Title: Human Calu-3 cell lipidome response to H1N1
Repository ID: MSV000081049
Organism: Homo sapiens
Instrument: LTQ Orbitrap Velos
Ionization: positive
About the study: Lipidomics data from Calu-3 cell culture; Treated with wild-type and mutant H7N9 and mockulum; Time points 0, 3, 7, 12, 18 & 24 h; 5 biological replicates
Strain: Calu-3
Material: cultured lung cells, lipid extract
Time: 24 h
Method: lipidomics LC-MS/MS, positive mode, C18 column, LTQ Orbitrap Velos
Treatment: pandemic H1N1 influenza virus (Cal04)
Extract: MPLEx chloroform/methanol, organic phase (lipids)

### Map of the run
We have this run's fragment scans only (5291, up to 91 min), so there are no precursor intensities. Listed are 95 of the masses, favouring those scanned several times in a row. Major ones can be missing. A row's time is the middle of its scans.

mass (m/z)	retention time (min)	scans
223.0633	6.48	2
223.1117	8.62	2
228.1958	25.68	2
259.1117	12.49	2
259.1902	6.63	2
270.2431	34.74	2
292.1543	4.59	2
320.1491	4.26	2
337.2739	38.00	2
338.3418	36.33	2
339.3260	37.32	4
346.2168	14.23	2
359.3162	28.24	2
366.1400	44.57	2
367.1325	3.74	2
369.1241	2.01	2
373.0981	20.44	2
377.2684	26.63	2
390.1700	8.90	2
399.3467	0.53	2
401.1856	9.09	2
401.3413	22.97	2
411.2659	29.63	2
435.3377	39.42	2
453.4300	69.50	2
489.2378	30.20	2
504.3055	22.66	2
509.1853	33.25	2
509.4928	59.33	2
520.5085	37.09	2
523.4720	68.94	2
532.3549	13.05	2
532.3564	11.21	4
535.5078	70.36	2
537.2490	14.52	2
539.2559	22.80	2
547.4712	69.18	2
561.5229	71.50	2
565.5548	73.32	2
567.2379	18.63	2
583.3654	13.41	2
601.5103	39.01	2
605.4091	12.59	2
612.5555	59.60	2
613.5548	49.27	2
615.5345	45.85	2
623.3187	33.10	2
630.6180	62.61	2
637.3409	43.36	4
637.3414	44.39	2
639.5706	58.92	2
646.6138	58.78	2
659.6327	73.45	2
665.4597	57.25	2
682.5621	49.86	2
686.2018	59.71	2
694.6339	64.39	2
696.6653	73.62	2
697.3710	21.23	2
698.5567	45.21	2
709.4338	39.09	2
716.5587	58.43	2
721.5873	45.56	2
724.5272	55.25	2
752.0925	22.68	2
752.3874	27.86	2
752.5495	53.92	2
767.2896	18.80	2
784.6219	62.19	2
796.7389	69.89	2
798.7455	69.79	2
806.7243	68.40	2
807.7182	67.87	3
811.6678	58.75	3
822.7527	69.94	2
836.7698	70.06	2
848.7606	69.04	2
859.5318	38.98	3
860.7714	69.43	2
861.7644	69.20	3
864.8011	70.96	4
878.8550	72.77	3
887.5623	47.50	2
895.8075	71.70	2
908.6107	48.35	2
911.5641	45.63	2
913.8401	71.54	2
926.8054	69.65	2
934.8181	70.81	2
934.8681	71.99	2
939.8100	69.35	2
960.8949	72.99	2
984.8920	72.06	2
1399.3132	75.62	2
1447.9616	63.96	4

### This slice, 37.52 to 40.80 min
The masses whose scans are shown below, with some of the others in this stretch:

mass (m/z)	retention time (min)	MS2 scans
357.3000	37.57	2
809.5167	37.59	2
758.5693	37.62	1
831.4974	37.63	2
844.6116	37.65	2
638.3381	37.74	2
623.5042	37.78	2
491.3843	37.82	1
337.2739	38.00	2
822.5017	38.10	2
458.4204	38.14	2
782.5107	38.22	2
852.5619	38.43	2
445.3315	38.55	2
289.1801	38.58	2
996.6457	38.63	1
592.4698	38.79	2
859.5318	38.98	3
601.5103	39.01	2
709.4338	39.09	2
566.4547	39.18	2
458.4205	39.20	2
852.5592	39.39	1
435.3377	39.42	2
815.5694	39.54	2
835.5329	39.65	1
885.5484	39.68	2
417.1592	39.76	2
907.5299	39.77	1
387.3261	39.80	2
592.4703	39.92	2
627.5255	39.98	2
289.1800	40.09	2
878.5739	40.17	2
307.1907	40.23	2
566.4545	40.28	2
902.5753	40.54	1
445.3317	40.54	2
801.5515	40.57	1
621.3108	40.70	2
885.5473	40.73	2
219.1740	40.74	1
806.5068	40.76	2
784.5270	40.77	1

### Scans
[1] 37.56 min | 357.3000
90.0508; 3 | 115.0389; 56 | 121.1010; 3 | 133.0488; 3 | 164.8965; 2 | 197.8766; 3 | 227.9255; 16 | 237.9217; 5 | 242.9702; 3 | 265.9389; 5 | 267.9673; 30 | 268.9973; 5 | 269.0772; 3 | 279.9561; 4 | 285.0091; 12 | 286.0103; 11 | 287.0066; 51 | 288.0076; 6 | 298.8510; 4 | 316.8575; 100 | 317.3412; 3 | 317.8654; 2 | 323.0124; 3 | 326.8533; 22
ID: Tentative composition C21H41O4+. Much of the strong signal is not assigned to this ion.

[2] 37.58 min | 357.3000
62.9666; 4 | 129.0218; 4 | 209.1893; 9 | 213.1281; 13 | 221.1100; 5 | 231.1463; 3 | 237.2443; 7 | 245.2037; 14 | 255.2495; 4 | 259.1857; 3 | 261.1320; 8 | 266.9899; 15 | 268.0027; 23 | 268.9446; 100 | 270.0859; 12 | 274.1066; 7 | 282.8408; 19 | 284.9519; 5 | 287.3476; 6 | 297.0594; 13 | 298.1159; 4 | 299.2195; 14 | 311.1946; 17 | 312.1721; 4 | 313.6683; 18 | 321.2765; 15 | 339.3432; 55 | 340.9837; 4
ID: Tentative composition C21H41O4+. This scan alone may not settle the call.

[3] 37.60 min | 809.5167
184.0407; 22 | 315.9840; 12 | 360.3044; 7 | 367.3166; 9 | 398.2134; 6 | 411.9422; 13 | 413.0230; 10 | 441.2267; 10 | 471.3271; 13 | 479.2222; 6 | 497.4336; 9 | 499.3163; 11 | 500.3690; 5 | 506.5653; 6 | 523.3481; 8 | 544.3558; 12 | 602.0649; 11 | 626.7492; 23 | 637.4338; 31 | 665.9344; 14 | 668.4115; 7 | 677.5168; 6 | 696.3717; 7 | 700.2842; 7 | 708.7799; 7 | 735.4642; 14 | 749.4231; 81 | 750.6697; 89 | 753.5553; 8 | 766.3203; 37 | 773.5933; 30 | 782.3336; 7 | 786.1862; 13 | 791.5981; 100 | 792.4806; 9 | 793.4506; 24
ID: Ion formula C41H78O13P+; adduct and structure open. Another ion of the same compound would help confirm this. Much of the strong signal is not assigned to this ion.

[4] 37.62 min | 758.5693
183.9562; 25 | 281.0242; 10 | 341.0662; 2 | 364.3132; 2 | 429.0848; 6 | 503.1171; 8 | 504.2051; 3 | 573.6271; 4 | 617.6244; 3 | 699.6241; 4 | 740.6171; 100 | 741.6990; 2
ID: Tentative composition C42H81NO8P+. Much of the strong signal is not assigned to this ion.

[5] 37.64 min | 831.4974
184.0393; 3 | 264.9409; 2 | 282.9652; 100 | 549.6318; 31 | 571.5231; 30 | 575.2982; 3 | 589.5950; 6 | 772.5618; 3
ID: C41H77NaO13P+; most likely C41H77O13P as [M+Na]+. No structure assigned. This scan alone may not settle the call.

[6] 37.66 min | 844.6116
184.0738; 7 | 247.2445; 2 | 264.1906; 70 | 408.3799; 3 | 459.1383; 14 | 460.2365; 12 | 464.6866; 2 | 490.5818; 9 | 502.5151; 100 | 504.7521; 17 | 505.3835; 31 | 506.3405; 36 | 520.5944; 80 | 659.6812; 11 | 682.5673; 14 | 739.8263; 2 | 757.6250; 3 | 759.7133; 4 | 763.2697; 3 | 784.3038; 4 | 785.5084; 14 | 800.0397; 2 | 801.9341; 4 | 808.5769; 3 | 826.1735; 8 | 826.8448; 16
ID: Ion formula C46H86NO12+; adduct and structure open. This scan alone may not settle the call.

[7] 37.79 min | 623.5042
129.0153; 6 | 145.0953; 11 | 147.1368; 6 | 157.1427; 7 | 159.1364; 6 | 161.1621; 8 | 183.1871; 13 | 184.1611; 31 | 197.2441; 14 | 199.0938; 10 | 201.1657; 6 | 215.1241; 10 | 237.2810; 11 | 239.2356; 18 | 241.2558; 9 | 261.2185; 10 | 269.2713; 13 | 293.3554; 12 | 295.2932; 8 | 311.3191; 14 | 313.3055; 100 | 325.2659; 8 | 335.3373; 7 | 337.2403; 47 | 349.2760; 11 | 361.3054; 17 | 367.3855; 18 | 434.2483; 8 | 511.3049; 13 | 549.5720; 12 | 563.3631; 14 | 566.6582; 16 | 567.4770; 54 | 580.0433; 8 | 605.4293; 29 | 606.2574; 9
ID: Ion formula C41H67O4+; adduct and structure open. This scan alone may not settle the call.

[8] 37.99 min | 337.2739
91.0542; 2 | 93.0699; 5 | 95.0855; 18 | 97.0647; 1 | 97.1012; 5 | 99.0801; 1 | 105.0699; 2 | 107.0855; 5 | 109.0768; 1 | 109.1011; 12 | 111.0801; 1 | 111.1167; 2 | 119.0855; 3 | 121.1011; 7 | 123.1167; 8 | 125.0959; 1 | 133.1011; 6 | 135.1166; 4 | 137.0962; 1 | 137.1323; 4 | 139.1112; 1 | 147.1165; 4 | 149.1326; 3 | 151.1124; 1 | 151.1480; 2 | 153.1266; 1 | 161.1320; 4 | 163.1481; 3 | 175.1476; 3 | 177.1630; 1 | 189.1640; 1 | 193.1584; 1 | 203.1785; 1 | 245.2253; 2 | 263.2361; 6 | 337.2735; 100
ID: Likely the lipid MG 18:2 (C21H38O4, [M+H-H2O]+).
Peak formulas, by exact mass: 91.0542 C7H7+ | 93.0699 C7H9+ | 95.0855 C7H11+ | 97.0647 C6H9O+ | 97.1012 C7H13+ | 105.0699 C8H9+ | 107.0855 C8H11+ | 109.1011 C8H13+ | 111.0801 C7H11O+ | 111.1167 C8H15+ | 119.0855 C9H11+ | 121.1011 C9H13+ | 123.1167 C9H15+ | 125.0959 C8H13O+ | 133.1011 C10H13+ | 135.1166 C10H15+ | 137.0962 C9H13O+ | 137.1323 C10H17+ | 139.1112 C9H15O+ | 147.1165 C11H15+ | 149.1326 C11H17+ | 151.1124 C10H15O+ | 151.1480 C11H19+ | 153.1266 C10H17O+ | 161.1320 C12H17+ | 163.1481 C12H19+ | 175.1476 C13H19+ | 177.1630 C13H21+ | 189.1640 C14H21+ | 193.1584 C13H21O+ | 203.1785 C15H23+ | 245.2253 C18H29+ (loss of C3H8O3) | 263.2361 C18H31O+ (loss of C3H6O2) | 337.2735 C21H37O3+ (precursor)

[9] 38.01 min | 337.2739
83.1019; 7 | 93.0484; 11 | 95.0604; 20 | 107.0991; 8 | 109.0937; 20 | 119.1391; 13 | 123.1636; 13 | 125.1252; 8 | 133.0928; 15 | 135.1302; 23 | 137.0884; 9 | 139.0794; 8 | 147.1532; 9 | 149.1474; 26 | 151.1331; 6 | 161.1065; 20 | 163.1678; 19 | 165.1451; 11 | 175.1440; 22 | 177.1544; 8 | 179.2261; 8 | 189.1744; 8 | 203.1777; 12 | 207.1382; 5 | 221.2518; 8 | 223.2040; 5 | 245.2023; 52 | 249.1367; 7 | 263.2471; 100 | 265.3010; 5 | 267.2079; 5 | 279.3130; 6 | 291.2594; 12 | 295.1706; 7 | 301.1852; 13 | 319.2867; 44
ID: Ion formula C21H37O3+; adduct and structure open. This scan alone may not settle the call. Much of the strong signal is not assigned to this ion.

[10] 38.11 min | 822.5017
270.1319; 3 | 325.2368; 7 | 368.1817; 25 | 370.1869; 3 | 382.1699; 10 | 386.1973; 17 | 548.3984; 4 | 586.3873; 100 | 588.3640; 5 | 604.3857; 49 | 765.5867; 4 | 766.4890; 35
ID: C48H69N3NaO7+; most likely C48H69N3O7 as [M+Na]+. No structure assigned. This scan alone may not settle the call.
Ranked candidates for C48H69N3O7 [M+Na]+: CC(C)(C)c1cc(Cn2c(=O)n(Cc3cc(C(C)(C)C)c(O)c(C(C)(C)C)c3)c(=O)n(Cc3cc(C(C)(C)C)c(O)c(C(C)(C)CO)c3)c2=O)cc(C(C)(C)C)c1O (in silico): 5% | CC(C)(C)c1cc(Cn2c(=O)n(Cc3cc(C(C)(C)C)c(O)c(C(C)(C)C)c3)c(=O)n(C(O)c3cc(C(C)(C)C)c(O)c(C(C)(C)C)c3)c2=O)cc(C(C)(C)C)c1O (in silico): 3% | CC(C)(C)c1cc(Cn2c(=O)n(Cc3cc(C(C)(C)C)c(O)c(C(C)(C)C)c3)c(=O)n(Cc3cc(C(C)(C)C)c(O)c(C(C)(C)C)c3O)c2=O)cc(C(C)(C)C)c1O (in silico): 3% | none of these: 89%
Peak formulas, by exact mass: 325.2368 C19H33O4+ | 386.1973 C22H28NO5+ | 604.3857 C38H51N3NaO2+

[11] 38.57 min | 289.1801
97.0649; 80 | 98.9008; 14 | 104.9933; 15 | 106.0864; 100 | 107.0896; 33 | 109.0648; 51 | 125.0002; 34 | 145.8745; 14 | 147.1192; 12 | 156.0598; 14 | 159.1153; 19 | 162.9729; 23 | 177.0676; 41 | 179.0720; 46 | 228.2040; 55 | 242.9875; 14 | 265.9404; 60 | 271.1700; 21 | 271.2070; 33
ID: Neutral losses: H2O to 271.1700. Low-mass fragments fit 109.0648 C7H9O+, 97.0649 C6H9O+. No confident formula. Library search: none.

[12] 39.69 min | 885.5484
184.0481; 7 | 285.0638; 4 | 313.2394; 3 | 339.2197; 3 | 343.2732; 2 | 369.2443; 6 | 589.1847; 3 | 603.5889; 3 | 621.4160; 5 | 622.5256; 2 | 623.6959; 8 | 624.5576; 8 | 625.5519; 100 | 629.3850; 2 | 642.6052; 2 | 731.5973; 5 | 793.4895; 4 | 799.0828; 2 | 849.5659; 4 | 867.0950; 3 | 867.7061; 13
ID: Likely the lipid PI 38:5 (C47H81O13P, [M+H]+). Another ion of the same compound would help confirm this.
Peak formulas, by exact mass: 625.5519 C42H73O3+

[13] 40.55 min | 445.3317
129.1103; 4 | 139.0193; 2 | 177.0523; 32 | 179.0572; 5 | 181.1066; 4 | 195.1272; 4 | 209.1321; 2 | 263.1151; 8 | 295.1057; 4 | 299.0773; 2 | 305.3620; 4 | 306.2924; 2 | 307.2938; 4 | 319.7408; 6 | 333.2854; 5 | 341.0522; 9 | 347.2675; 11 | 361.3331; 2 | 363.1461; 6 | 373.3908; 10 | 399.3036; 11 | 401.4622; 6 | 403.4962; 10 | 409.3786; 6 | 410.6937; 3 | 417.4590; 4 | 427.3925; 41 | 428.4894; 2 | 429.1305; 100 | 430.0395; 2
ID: Tentative composition C28H45O4+. This scan alone may not settle the call. Much of the strong signal is not assigned to this ion.

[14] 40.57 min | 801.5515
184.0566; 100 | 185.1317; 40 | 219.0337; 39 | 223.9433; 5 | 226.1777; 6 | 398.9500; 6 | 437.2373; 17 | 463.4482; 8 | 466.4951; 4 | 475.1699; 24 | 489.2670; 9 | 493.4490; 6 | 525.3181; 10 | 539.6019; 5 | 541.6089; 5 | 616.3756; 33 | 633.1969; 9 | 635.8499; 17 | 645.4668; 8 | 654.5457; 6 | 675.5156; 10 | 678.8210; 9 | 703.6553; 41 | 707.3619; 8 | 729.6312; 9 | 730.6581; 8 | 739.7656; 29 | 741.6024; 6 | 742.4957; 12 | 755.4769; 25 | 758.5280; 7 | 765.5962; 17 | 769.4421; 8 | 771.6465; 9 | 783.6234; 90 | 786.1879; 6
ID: Tentative composition C48H73N4O6+. Another ion of the same compound would help confirm this.

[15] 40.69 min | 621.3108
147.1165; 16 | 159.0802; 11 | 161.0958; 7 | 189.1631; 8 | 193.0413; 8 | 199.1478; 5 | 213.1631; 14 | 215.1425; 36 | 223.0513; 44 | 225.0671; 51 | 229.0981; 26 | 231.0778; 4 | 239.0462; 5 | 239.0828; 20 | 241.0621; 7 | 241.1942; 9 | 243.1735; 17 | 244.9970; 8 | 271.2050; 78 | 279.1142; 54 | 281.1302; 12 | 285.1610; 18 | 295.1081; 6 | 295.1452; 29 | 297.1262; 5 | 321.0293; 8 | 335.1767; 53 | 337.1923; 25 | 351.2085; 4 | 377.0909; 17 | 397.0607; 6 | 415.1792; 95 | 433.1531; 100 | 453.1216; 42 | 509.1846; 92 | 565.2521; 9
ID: Tentative composition C33H51O7P2+.
Peak formulas, by exact mass: 147.1165 C11H15+ | 159.0802 C11H11O+ | 161.0958 C11H13O+ | 189.1631 C14H21+ | 199.1478 C15H19+ | 213.1631 C16H21+ | 215.1425 C15H19O+ | 223.0513 C11H12O3P+ | 225.0671 C11H14O3P+ | 229.0981 C11H18O3P+ | 239.0462 C11H12O4P+ | 239.0828 C12H16O3P+ | 241.0621 C11H14O4P+ | 241.1942 C18H25+ | 243.1735 C17H23O+ | 244.9970 C5H11O7P2+ | 271.2050 C19H27O+ | 279.1142 C15H20O3P+ | 281.1302 C15H22O3P+ | 285.1610 C15H26O3P+ | 295.1452 C16H24O3P+ | 335.1767 C19H28O3P+ | 337.1923 C19H30O3P+ | 351.2085 C20H32O3P+ | 377.0909 C15H23O7P2+ | 397.0607 C17H19O7P2+ | 415.1792 C20H33O5P2+ | 433.1531 C19H31O7P2+ | 453.1216 C21H27O7P2+ | 509.1846 C25H35O7P2+

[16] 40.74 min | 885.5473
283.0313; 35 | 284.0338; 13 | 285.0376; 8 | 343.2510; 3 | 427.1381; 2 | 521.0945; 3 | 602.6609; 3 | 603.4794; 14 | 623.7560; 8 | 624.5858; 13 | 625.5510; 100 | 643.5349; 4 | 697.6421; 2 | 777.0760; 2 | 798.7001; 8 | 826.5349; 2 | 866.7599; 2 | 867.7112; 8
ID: Ion formula C47H82O13P+; adduct and structure open. Another ion of the same compound would help confirm this.

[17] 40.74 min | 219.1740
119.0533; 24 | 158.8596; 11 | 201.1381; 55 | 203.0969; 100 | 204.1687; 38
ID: Tentative composition C15H23O+.

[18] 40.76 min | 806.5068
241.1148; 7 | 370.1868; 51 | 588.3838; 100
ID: C48H69N3NaO6+; most likely C48H69N3O6 as [M+Na]+. No structure assigned. This scan alone may not settle the call.
Peak formulas, by exact mass: 241.1148 C9H18N2NaO4+

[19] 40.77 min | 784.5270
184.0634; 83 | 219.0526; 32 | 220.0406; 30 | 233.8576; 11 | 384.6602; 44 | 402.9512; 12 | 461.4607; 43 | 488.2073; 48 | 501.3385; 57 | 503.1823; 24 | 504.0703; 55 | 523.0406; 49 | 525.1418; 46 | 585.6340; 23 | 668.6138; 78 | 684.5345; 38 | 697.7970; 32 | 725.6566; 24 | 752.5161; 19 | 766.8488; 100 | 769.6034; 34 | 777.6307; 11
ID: Comes out with scan 18, and together they fit one molecule, C48H69N3O6, as [M+Na]+ there and [M+H]+ here. That would make the ion C48H70N3O6+.

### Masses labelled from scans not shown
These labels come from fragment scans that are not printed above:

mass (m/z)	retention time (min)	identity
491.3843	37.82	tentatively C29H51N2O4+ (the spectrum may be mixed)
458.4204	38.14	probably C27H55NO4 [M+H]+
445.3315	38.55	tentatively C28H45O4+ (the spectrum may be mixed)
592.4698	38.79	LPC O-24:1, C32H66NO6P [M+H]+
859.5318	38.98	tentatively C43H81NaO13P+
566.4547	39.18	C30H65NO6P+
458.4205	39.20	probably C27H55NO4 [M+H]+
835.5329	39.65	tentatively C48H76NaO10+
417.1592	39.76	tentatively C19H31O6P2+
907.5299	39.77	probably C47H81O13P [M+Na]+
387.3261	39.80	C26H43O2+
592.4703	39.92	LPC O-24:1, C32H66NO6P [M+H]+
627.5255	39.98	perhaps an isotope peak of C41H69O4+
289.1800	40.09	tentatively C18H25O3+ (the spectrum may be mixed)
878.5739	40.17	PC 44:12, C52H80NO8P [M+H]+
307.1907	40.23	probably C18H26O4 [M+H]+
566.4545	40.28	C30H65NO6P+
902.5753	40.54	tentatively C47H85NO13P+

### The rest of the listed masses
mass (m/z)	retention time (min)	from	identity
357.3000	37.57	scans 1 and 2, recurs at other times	tentatively C21H41O4+ (the spectrum may be mixed) (perhaps background, or a peak's tail)
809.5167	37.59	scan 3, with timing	probably [M+H]+ of the molecule that gives 831.4974 (C41H77O13P)
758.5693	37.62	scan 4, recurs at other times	tentatively C42H81NO8P+ (the spectrum may be mixed) (perhaps background, or a peak's tail)
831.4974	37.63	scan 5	probably C41H77O13P [M+Na]+
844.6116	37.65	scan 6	probably C46H86NO12+
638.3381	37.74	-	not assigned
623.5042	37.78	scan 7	probably C41H67O4+
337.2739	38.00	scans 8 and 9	likely MG 18:2, C21H38O4 [M+H-H2O]+
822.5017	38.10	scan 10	probably C48H69N3O7 [M+Na]+
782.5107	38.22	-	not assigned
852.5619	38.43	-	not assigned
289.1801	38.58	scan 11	not assigned
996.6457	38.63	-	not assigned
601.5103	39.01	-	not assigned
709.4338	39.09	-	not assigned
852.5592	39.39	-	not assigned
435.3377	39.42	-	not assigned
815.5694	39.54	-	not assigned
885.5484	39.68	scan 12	likely PI 38:5, C47H81O13P [M+H]+
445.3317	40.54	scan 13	tentatively C28H45O4+ (the spectrum may be mixed)
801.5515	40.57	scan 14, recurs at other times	tentatively C48H73N4O6+ (perhaps background, or a peak's tail)
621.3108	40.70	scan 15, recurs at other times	tentatively C33H51O7P2+ (perhaps background, or a peak's tail)
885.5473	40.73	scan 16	probably C47H82O13P+
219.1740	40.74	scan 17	tentatively C15H23O+
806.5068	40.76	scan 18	probably C48H69N3O6 [M+Na]+
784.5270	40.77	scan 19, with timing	probably [M+H]+ of the molecule that gives 806.5068 (C48H69N3O6)

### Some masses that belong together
- At 37.63 min, 2 masses probably come from one molecule, C41H77O13P: 831.4974 [M+Na]+ and 809.5167 [M+H]+.
- At 40.76 min, 2 masses probably come from one molecule, C48H69N3O6: 806.5068 [M+Na]+ and 784.5270 [M+H]+.